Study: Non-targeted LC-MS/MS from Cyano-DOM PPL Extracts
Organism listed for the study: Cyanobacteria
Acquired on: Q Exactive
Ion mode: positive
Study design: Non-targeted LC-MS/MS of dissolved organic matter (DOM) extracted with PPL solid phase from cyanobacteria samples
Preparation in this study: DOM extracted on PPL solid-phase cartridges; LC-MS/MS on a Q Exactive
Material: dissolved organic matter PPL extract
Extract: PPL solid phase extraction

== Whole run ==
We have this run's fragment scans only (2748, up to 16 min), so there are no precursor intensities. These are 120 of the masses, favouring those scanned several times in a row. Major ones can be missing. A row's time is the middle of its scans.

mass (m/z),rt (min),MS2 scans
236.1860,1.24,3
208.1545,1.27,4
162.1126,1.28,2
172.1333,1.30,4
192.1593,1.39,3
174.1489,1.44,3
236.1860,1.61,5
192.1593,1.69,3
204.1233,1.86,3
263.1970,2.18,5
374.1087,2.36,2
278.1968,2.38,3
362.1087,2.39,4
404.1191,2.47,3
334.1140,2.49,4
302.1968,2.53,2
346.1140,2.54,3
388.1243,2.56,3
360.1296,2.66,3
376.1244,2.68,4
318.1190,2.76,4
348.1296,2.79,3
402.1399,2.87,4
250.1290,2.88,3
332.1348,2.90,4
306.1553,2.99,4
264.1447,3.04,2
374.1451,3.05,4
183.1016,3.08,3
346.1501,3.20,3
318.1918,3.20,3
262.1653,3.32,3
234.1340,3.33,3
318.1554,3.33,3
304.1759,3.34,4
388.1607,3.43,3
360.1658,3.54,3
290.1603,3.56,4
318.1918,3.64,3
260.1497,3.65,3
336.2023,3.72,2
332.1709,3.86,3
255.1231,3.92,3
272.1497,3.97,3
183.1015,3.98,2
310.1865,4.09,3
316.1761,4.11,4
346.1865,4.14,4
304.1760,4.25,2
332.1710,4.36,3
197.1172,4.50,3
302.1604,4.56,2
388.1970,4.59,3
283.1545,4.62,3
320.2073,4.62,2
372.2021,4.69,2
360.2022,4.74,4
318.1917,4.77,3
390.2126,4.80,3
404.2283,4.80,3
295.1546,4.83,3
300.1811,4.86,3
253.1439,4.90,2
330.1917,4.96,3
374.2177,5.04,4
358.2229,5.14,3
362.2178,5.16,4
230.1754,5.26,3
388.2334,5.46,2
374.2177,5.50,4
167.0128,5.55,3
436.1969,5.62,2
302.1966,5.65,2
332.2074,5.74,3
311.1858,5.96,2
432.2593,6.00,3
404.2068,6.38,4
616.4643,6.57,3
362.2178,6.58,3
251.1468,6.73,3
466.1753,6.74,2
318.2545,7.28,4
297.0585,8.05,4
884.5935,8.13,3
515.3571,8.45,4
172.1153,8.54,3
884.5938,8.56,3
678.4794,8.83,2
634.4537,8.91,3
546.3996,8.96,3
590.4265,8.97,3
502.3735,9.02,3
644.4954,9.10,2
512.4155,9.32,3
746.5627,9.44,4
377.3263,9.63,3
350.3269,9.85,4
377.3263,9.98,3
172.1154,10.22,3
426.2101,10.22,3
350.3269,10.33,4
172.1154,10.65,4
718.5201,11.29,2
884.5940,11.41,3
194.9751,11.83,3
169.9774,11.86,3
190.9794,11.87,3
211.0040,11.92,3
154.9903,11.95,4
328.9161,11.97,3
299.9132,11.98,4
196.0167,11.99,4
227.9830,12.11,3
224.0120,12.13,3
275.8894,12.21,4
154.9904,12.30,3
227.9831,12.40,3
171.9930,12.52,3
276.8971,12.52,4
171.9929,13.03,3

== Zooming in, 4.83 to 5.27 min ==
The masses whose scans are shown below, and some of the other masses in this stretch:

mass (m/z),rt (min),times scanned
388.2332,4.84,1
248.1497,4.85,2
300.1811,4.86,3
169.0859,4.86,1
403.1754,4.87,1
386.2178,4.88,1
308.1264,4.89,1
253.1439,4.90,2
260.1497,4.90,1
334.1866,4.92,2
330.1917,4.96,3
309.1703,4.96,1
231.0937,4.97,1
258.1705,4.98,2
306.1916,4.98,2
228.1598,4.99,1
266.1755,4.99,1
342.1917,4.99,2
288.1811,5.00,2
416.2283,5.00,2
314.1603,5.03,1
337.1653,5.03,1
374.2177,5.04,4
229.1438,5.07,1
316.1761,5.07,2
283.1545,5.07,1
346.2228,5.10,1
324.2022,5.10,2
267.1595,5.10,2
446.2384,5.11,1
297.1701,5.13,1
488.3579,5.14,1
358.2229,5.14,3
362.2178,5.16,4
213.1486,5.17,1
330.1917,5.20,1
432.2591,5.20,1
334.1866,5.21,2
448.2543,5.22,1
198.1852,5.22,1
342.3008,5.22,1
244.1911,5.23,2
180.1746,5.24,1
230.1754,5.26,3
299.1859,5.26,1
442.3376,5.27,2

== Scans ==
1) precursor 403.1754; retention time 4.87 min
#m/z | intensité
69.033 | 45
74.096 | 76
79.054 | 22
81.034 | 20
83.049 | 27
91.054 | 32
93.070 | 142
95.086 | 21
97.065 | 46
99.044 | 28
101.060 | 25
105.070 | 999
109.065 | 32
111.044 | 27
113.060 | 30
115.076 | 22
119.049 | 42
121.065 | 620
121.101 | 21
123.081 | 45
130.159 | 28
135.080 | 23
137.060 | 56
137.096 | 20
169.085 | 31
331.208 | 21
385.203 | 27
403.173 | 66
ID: Ion C22H27O7+, likely [M+H]+ of C22H26O7; structure open. Estimated probability 0.83.
Peak formulas, by exact mass:
  m/z 69.033 C4H5O+
  m/z 93.070 C7H9+
  m/z 97.065 C6H9O+
  m/z 105.070 C8H9+
  m/z 119.049 C8H7O+
  m/z 121.065 C8H9O+
  m/z 123.081 C8H11O+
  m/z 137.060 C8H9O2+
  m/z 403.173 C22H27O7+ precursor

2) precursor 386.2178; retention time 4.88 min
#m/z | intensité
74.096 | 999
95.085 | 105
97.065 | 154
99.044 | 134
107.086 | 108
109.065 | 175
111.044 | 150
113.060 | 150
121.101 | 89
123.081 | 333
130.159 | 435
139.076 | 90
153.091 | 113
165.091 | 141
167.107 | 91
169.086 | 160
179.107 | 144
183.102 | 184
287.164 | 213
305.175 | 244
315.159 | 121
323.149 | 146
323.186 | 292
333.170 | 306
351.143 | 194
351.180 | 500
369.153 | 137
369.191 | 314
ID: The ion is C19H32NO7+. Estimated probability 0.97.
Peak formulas, by exact mass:
  m/z 95.085 C7H11+
  m/z 97.065 C6H9O+
  m/z 99.044 C5H7O2+
  m/z 107.086 C8H11+
  m/z 109.065 C7H9O+
  m/z 111.044 C6H7O2+
  m/z 113.060 C6H9O2+
  m/z 121.101 C9H13+
  m/z 123.081 C8H11O+
  m/z 139.076 C8H11O2+
  m/z 153.091 C9H13O2+
  m/z 165.091 C10H13O2+
  m/z 167.107 C10H15O2+
  m/z 169.086 C9H13O3+
  m/z 179.107 C11H15O2+
  m/z 183.102 C10H15O3+
  m/z 287.164 C18H23O3+
  m/z 305.175 C18H25O4+
  m/z 315.159 C19H23O4+
  m/z 323.149 C17H23O6+
  m/z 323.186 C18H27O5+ (loss of CH5NO2)
  m/z 333.170 C19H25O5+ (loss of 2 H2O + NH3)
  m/z 351.180 C19H27O6+ (loss of H2O + NH3)
  m/z 369.191 C19H29O7+ (loss of NH3)

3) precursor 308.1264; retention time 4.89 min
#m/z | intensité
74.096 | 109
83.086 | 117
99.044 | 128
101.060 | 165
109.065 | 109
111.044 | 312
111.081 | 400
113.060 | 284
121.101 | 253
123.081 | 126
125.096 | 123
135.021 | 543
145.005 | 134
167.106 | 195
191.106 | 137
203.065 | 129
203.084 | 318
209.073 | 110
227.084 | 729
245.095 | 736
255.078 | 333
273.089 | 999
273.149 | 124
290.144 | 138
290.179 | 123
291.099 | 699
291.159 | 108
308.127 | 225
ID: Reads as metal adduct ion. Estimated probability 0.56.

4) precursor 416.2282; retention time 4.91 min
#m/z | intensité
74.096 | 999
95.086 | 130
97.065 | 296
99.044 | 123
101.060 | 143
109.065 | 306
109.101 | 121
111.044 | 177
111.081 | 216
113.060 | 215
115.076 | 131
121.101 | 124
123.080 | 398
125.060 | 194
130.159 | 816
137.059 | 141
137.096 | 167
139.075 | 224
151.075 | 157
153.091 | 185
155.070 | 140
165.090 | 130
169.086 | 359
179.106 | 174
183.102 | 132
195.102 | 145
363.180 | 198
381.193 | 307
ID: The ion is C20H34NO8+. This ion alone may not settle the call. Estimated probability 0.92.
Peak formulas, by exact mass:
  m/z 74.096 C4H12N+
  m/z 95.086 C7H11+
  m/z 97.065 C6H9O+
  m/z 99.044 C5H7O2+
  m/z 101.060 C5H9O2+
  m/z 109.065 C7H9O+
  m/z 109.101 C8H13+
  m/z 111.044 C6H7O2+
  m/z 111.081 C7H11O+
  m/z 113.060 C6H9O2+
  m/z 115.076 C6H11O2+
  m/z 121.101 C9H13+
  m/z 123.080 C8H11O+
  m/z 125.060 C7H9O2+
  m/z 130.159 C8H20N+
  m/z 137.059 C8H9O2+
  m/z 137.096 C9H13O+
  m/z 139.075 C8H11O2+
  m/z 151.075 C9H11O2+
  m/z 153.091 C9H13O2+
  m/z 155.070 C8H11O3+
  m/z 165.090 C10H13O2+
  m/z 169.086 C9H13O3+
  m/z 179.106 C11H15O2+
  m/z 183.102 C10H15O3+
  m/z 195.102 C11H15O3+
  m/z 363.180 C20H27O6+ (loss of 2 H2O + NH3)
  m/z 381.193 C20H29O7+ (loss of H2O + NH3)

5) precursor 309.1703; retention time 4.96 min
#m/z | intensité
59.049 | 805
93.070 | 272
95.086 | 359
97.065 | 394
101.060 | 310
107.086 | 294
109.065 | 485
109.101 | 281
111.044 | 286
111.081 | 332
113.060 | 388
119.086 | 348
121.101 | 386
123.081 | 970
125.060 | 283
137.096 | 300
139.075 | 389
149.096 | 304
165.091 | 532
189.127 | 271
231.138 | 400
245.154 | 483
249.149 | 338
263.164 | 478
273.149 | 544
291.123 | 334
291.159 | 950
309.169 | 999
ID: The ion is C17H25O5+. Estimated probability 1.00.
Peak formulas, by exact mass:
  m/z 59.049 C3H7O+
  m/z 93.070 C7H9+
  m/z 95.086 C7H11+
  m/z 97.065 C6H9O+
  m/z 101.060 C5H9O2+
  m/z 107.086 C8H11+
  m/z 109.065 C7H9O+
  m/z 109.101 C8H13+
  m/z 111.044 C6H7O2+
  m/z 111.081 C7H11O+
  m/z 113.060 C6H9O2+
  m/z 119.086 C9H11+
  m/z 121.101 C9H13+
  m/z 123.081 C8H11O+
  m/z 125.060 C7H9O2+
  m/z 137.096 C9H13O+
  m/z 139.075 C8H11O2+
  m/z 149.096 C10H13O+
  m/z 165.091 C10H13O2+
  m/z 189.127 C13H17O+
  m/z 231.138 C15H19O2+ (loss of C2H6O3)
  m/z 245.154 C16H21O2+ (loss of CH2O2 + H2O)
  m/z 249.149 C15H21O3+ (loss of C2H4O2)
  m/z 263.164 C16H23O3+ (loss of CH2O2)
  m/z 273.149 C17H21O3+ (loss of 2 H2O)
  m/z 291.159 C17H23O4+ (loss of H2O)
  m/z 309.169 C17H25O5+ precursor

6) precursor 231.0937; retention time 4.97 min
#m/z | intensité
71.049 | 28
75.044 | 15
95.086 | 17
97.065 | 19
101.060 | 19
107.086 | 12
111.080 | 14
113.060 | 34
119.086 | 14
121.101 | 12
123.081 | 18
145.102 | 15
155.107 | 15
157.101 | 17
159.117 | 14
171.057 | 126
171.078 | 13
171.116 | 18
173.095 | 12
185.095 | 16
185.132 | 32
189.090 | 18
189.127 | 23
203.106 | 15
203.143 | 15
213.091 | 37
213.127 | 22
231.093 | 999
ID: Tentative composition C14H16OP+.

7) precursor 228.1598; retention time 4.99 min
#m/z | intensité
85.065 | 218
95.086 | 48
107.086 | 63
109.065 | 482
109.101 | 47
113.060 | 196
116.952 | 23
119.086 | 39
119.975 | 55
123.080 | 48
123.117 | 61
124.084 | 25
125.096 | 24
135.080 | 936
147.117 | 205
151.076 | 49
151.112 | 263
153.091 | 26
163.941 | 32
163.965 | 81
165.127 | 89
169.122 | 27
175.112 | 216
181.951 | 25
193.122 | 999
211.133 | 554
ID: The ion is C12H22NO3+. Estimated probability 1.00.
Peak formulas, by exact mass:
  m/z 85.065 C5H9O+
  m/z 95.086 C7H11+
  m/z 107.086 C8H11+
  m/z 109.065 C7H9O+
  m/z 109.101 C8H13+
  m/z 113.060 C6H9O2+
  m/z 123.080 C8H11O+
  m/z 123.117 C9H15+
  m/z 135.080 C9H11O+
  m/z 147.117 C11H15+
  m/z 151.076 C9H11O2+
  m/z 151.112 C10H15O+ (loss of C2H7NO2)
  m/z 165.127 C11H17O+ (loss of CH5NO2)
  m/z 175.112 C12H15O+ (loss of 2 H2O + NH3)
  m/z 193.122 C12H17O2+ (loss of H2O + NH3)
  m/z 211.133 C12H19O3+ (loss of NH3)

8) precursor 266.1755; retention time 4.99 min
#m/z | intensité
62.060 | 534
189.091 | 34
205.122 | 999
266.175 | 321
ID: The ion is C15H24NO3+. Estimated probability 0.99.
Peak formulas, by exact mass:
  m/z 62.060 C2H8NO+
  m/z 205.122 C13H17O2+ (loss of C2H7NO)
  m/z 266.175 C15H24NO3+ precursor

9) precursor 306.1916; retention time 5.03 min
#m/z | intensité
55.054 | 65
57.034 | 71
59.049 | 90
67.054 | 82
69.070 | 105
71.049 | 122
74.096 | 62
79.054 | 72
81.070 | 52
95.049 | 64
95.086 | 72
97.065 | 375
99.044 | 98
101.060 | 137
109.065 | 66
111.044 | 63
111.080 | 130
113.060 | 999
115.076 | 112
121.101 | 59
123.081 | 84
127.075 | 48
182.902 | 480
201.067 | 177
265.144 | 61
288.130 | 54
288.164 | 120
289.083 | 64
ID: Ion C14H28NO6+, likely [M+NH4]+ of C14H24O6; structure open. Estimated probability 0.79.
Peak formulas, by exact mass:
  m/z 55.054 C4H7+
  m/z 57.034 C3H5O+
  m/z 59.049 C3H7O+
  m/z 67.054 C5H7+
  m/z 69.070 C5H9+
  m/z 71.049 C4H7O+
  m/z 79.054 C6H7+
  m/z 81.070 C6H9+
  m/z 95.049 C6H7O+
  m/z 95.086 C7H11+
  m/z 97.065 C6H9O+
  m/z 99.044 C5H7O2+
  m/z 101.060 C5H9O2+
  m/z 109.065 C7H9O+
  m/z 111.044 C6H7O2+
  m/z 111.080 C7H11O+
  m/z 113.060 C6H9O2+
  m/z 115.076 C6H11O2+
  m/z 121.101 C9H13+
  m/z 123.081 C8H11O+
  m/z 127.075 C7H11O2+

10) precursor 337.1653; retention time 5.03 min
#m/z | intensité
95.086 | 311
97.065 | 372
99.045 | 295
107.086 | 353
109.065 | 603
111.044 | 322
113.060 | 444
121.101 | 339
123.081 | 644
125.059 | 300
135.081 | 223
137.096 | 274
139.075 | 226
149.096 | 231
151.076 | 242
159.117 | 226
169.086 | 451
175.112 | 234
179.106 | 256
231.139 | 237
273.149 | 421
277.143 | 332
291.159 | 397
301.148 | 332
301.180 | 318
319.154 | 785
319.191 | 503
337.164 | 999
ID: The ion is C18H25O6+. Estimated probability 0.99.
Peak formulas, by exact mass:
  m/z 95.086 C7H11+
  m/z 97.065 C6H9O+
  m/z 99.045 C5H7O2+
  m/z 107.086 C8H11+
  m/z 109.065 C7H9O+
  m/z 111.044 C6H7O2+
  m/z 113.060 C6H9O2+
  m/z 121.101 C9H13+
  m/z 123.081 C8H11O+
  m/z 125.059 C7H9O2+
  m/z 135.081 C9H11O+
  m/z 137.096 C9H13O+
  m/z 139.075 C8H11O2+
  m/z 149.096 C10H13O+
  m/z 151.076 C9H11O2+
  m/z 159.117 C12H15+
  m/z 169.086 C9H13O3+
  m/z 175.112 C12H15O+
  m/z 179.106 C11H15O2+
  m/z 231.139 C15H19O2+
  m/z 273.149 C17H21O3+ (loss of CH2O2 + H2O)
  m/z 277.143 C16H21O4+ (loss of C2H4O2)
  m/z 291.159 C17H23O4+ (loss of CH2O2)
  m/z 319.154 C18H23O5+ (loss of H2O)
  m/z 337.164 C18H25O6+ precursor

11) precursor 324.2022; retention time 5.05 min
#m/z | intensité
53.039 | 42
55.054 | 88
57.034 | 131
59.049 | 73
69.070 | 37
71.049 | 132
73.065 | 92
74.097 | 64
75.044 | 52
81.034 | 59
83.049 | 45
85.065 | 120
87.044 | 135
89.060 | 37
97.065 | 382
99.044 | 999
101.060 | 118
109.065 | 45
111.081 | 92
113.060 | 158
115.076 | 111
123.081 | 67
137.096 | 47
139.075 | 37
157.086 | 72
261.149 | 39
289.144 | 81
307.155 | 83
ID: Tentatively C(COCCOCC1CO1)OCCOCCOCC1CO1 or a related isomer (C14H26O7, [M+NH4]+). Estimated probability 0.50.
Peak formulas, by exact mass:
  m/z 53.039 C4H5+
  m/z 55.054 C4H7+
  m/z 57.034 C3H5O+
  m/z 59.049 C3H7O+
  m/z 71.049 C4H7O+
  m/z 73.065 C4H9O+
  m/z 75.044 C3H7O2+
  m/z 81.034 C5H5O+
  m/z 83.049 C5H7O+
  m/z 85.065 C5H9O+
  m/z 87.044 C4H7O2+
  m/z 97.065 C6H9O+
  m/z 99.044 C5H7O2+
  m/z 101.060 C5H9O2+
  m/z 109.065 C7H9O+
  m/z 111.081 C7H11O+
  m/z 113.060 C6H9O2+
  m/z 115.076 C6H11O2+
  m/z 123.081 C8H11O+
  m/z 137.096 C9H13O+
  m/z 157.086 C8H13O3+
Structure candidates for C14H26O7 [M+NH4]+, most likely first:
  C(COCCOCC1CO1)OCCOCCOCC1CO1 0.10
  COCOC(C1COC(C)(C)O1)C1OC(C)(C)OC1CO 0.03
  not listed 0.87

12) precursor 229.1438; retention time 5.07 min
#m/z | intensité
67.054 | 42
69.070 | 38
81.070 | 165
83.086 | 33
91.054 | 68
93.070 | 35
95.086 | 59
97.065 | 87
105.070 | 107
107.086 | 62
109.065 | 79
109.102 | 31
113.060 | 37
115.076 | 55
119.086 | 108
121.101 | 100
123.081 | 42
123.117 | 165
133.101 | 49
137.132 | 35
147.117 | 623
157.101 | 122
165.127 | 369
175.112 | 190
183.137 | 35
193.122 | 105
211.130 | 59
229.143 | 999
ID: [M+H]+ of C12H20O4. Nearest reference: FA 12:2;O2; the fit is partial. Only the carbons, unsaturation and extra oxygens of the chain are known. (fatty acid).
Peak formulas, by exact mass:
  m/z 67.054 C5H7+
  m/z 69.070 C5H9+
  m/z 81.070 C6H9+
  m/z 83.086 C6H11+
  m/z 91.054 C7H7+
  m/z 93.070 C7H9+
  m/z 95.086 C7H11+
  m/z 97.065 C6H9O+
  m/z 105.070 C8H9+
  m/z 107.086 C8H11+
  m/z 109.065 C7H9O+
  m/z 109.102 C8H13+
  m/z 113.060 C6H9O2+
  m/z 119.086 C9H11+
  m/z 121.101 C9H13+
  m/z 123.081 C8H11O+
  m/z 123.117 C9H15+
  m/z 133.101 C10H13+
  m/z 137.132 C10H17+ (loss of C2H4O4)
  m/z 147.117 C11H15+
  m/z 157.101 C12H13+
  m/z 165.127 C11H17O+ (loss of CH2O2 + H2O)
  m/z 175.112 C12H15O+ (loss of 3 H2O)
  m/z 183.137 C11H19O2+ (loss of CH2O2)
  m/z 193.122 C12H17O2+ (loss of 2 H2O)
  m/z 229.143 C12H21O4+ precursor

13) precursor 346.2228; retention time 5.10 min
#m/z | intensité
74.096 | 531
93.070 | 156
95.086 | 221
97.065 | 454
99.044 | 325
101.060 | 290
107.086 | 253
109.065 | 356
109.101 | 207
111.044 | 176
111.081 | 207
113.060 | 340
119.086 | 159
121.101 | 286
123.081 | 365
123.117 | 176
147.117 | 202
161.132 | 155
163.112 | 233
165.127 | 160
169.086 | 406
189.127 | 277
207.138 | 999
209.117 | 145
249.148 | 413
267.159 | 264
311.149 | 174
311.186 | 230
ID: Tentative composition C17H32NO6+. Estimated probability 0.75.
Peak formulas, by exact mass:
  m/z 93.070 C7H9+
  m/z 95.086 C7H11+
  m/z 97.065 C6H9O+
  m/z 99.044 C5H7O2+
  m/z 101.060 C5H9O2+
  m/z 107.086 C8H11+
  m/z 109.065 C7H9O+
  m/z 109.101 C8H13+
  m/z 111.044 C6H7O2+
  m/z 111.081 C7H11O+
  m/z 113.060 C6H9O2+
  m/z 119.086 C9H11+
  m/z 121.101 C9H13+
  m/z 123.081 C8H11O+
  m/z 123.117 C9H15+
  m/z 147.117 C11H15+
  m/z 161.132 C12H17+
  m/z 163.112 C11H15O+
  m/z 165.127 C11H17O+
  m/z 169.086 C9H13O3+
  m/z 189.127 C13H17O+
  m/z 249.148 C15H21O3+
  m/z 267.159 C15H23O4+
  m/z 311.186 C17H27O5+ (loss of H2O + NH3)

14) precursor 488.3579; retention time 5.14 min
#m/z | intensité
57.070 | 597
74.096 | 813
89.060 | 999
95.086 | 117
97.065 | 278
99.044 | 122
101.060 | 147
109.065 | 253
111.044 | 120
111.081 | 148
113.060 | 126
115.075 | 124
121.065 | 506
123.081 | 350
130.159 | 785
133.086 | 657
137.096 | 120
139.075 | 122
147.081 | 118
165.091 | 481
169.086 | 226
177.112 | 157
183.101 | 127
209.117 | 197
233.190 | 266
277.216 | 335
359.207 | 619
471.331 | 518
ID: Tentative composition C26H50NO7+. Estimated probability 0.90.
Peak formulas, by exact mass:
  m/z 57.070 C4H9+
  m/z 95.086 C7H11+
  m/z 97.065 C6H9O+
  m/z 99.044 C5H7O2+
  m/z 101.060 C5H9O2+
  m/z 109.065 C7H9O+
  m/z 111.044 C6H7O2+
  m/z 111.081 C7H11O+
  m/z 113.060 C6H9O2+
  m/z 115.075 C6H11O2+
  m/z 121.065 C8H9O+
  m/z 123.081 C8H11O+
  m/z 137.096 C9H13O+
  m/z 139.075 C8H11O2+
  m/z 147.081 C10H11O+
  m/z 165.091 C10H13O2+
  m/z 169.086 C9H13O3+
  m/z 183.101 C10H15O3+
  m/z 209.117 C12H17O3+
  m/z 233.190 C16H25O+
  m/z 359.207 C18H31O7+
  m/z 471.331 C26H47O7+ (loss of NH3)

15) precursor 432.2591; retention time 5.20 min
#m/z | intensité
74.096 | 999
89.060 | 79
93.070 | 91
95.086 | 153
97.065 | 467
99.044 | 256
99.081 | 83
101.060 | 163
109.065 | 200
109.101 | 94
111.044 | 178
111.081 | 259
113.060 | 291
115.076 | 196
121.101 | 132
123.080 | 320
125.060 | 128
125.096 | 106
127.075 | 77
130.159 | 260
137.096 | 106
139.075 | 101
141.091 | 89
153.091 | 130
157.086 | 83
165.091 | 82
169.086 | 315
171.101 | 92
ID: Tentative composition C21H38NO8+. Estimated probability 0.89.
Peak formulas, by exact mass:
  m/z 89.060 C4H9O2+
  m/z 93.070 C7H9+
  m/z 95.086 C7H11+
  m/z 97.065 C6H9O+
  m/z 99.044 C5H7O2+
  m/z 99.081 C6H11O+
  m/z 101.060 C5H9O2+
  m/z 109.065 C7H9O+
  m/z 109.101 C8H13+
  m/z 111.044 C6H7O2+
  m/z 111.081 C7H11O+
  m/z 113.060 C6H9O2+
  m/z 115.076 C6H11O2+
  m/z 121.101 C9H13+
  m/z 123.080 C8H11O+
  m/z 125.060 C7H9O2+
  m/z 125.096 C8H13O+
  m/z 127.075 C7H11O2+
  m/z 137.096 C9H13O+
  m/z 139.075 C8H11O2+
  m/z 141.091 C8H13O2+
  m/z 153.091 C9H13O2+
  m/z 157.086 C8H13O3+
  m/z 165.091 C10H13O2+
  m/z 169.086 C9H13O3+
  m/z 171.101 C9H15O3+

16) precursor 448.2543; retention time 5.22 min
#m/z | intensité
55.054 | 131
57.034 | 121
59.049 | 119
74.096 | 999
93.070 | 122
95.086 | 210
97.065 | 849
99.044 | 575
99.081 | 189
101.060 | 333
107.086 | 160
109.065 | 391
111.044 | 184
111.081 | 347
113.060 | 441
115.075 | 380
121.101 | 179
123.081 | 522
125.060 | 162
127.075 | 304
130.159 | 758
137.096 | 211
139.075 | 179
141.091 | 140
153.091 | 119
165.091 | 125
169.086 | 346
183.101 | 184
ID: Tentative composition C21H38NO9+. This ion alone may not settle the call. Estimated probability 0.76.
Peak formulas, by exact mass:
  m/z 55.054 C4H7+
  m/z 57.034 C3H5O+
  m/z 59.049 C3H7O+
  m/z 74.096 C4H12N+
  m/z 93.070 C7H9+
  m/z 95.086 C7H11+
  m/z 97.065 C6H9O+
  m/z 99.044 C5H7O2+
  m/z 99.081 C6H11O+
  m/z 101.060 C5H9O2+
  m/z 107.086 C8H11+
  m/z 109.065 C7H9O+
  m/z 111.044 C6H7O2+
  m/z 111.081 C7H11O+
  m/z 113.060 C6H9O2+
  m/z 115.075 C6H11O2+
  m/z 121.101 C9H13+
  m/z 123.081 C8H11O+
  m/z 125.060 C7H9O2+
  m/z 127.075 C7H11O2+
  m/z 130.159 C8H20N+
  m/z 137.096 C9H13O+
  m/z 139.075 C8H11O2+
  m/z 141.091 C8H13O2+
  m/z 153.091 C9H13O2+
  m/z 165.091 C10H13O2+
  m/z 169.086 C9H13O3+
  m/z 183.101 C10H15O3+

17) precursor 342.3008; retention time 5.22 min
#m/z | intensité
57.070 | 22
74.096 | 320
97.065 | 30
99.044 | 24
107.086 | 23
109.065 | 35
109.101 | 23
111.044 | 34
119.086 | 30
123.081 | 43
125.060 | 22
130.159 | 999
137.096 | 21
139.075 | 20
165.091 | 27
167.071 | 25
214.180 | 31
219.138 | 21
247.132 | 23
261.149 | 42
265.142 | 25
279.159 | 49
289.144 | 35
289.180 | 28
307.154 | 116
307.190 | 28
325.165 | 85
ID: Ion C20H40NO3+, likely [M+H]+ of C20H39NO3; structure open. Estimated probability 0.82.
Peak formulas, by exact mass:
  m/z 74.096 C4H12N+
  m/z 123.081 C8H11O+
  m/z 130.159 C8H20N+
Structure candidates for C20H39NO3 [M+H]+, most likely first:
  12-(dibutylamino)-12-oxododecanoic acid, CCCCN(CCCC)C(=O)CCCCCCCCCCC(=O)O 0.16
  12-(octylamino)-12-oxododecanoic acid, CCCCCCCCNC(=O)CCCCCCCCCCC(=O)O 0.03
  not listed 0.81

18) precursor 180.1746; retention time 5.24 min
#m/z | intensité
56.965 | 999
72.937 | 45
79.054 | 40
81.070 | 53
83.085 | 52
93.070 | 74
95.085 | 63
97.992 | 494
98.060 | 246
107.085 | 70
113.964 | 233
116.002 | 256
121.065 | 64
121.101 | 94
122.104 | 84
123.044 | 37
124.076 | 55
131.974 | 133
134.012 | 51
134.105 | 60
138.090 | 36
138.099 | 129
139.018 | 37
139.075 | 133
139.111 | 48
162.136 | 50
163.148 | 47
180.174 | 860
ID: The ion is C12H22N+. This ion alone may not settle the call. Much of the strong signal is not assigned to this ion.

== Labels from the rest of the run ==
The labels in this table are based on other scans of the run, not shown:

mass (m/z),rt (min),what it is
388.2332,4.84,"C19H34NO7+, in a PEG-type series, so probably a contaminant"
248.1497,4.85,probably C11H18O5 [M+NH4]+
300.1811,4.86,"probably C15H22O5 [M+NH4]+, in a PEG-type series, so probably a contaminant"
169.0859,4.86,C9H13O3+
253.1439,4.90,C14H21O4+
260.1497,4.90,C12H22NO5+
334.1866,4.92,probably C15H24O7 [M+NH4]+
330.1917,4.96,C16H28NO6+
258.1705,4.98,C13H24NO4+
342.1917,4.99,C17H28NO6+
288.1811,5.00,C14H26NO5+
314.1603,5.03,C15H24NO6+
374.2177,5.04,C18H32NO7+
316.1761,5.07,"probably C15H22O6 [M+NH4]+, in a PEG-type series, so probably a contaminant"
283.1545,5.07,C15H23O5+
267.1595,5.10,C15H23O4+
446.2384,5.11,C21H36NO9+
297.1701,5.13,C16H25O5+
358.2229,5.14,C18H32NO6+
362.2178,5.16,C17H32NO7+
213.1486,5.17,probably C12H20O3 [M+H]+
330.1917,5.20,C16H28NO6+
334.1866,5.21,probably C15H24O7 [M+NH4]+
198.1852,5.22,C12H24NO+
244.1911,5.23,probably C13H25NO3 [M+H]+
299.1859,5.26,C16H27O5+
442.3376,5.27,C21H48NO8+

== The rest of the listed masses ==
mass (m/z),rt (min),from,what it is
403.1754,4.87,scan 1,probably C22H26O7 [M+H]+
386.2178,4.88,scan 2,C19H32NO7+
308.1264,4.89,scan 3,probably a metal adduct ion
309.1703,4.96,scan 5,C17H25O5+
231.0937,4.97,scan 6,tentatively C14H16OP+
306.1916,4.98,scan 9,probably C14H24O6 [M+NH4]+
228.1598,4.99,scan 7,C12H22NO3+
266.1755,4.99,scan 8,C15H24NO3+
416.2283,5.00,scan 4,probably C20H34NO8+
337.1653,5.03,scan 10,C18H25O6+
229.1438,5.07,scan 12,"tentatively FA 12:2;O2 or an isomer, C12H20O4 [M+H]+"
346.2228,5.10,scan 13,tentatively C17H32NO6+
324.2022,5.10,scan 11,"tentatively C(COCCOCC1CO1)OCCOCCOCC1CO1 or an isomer, C14H26O7 [M+NH4]+, usually a lab contaminant"
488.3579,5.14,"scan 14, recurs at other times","tentatively C26H50NO7+ (perhaps background, or a peak's tail)"
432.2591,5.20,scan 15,"tentatively C21H38NO8+, in a PEG-type series, so probably a contaminant"
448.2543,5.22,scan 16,"tentatively C21H38NO9+, in a PEG-type series, so probably a contaminant"
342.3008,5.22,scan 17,probably C20H39NO3 [M+H]+
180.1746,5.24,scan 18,probably C12H22N+ (the spectrum may be mixed)
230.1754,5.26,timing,probably [M+NH4]+ of the molecule that gives 213.1486 (C12H20O3)

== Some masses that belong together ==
- At 5.17 min, 2 masses probably come from one molecule, C12H20O3: 213.1486 [M+H]+ and 230.1754 [M+NH4]+.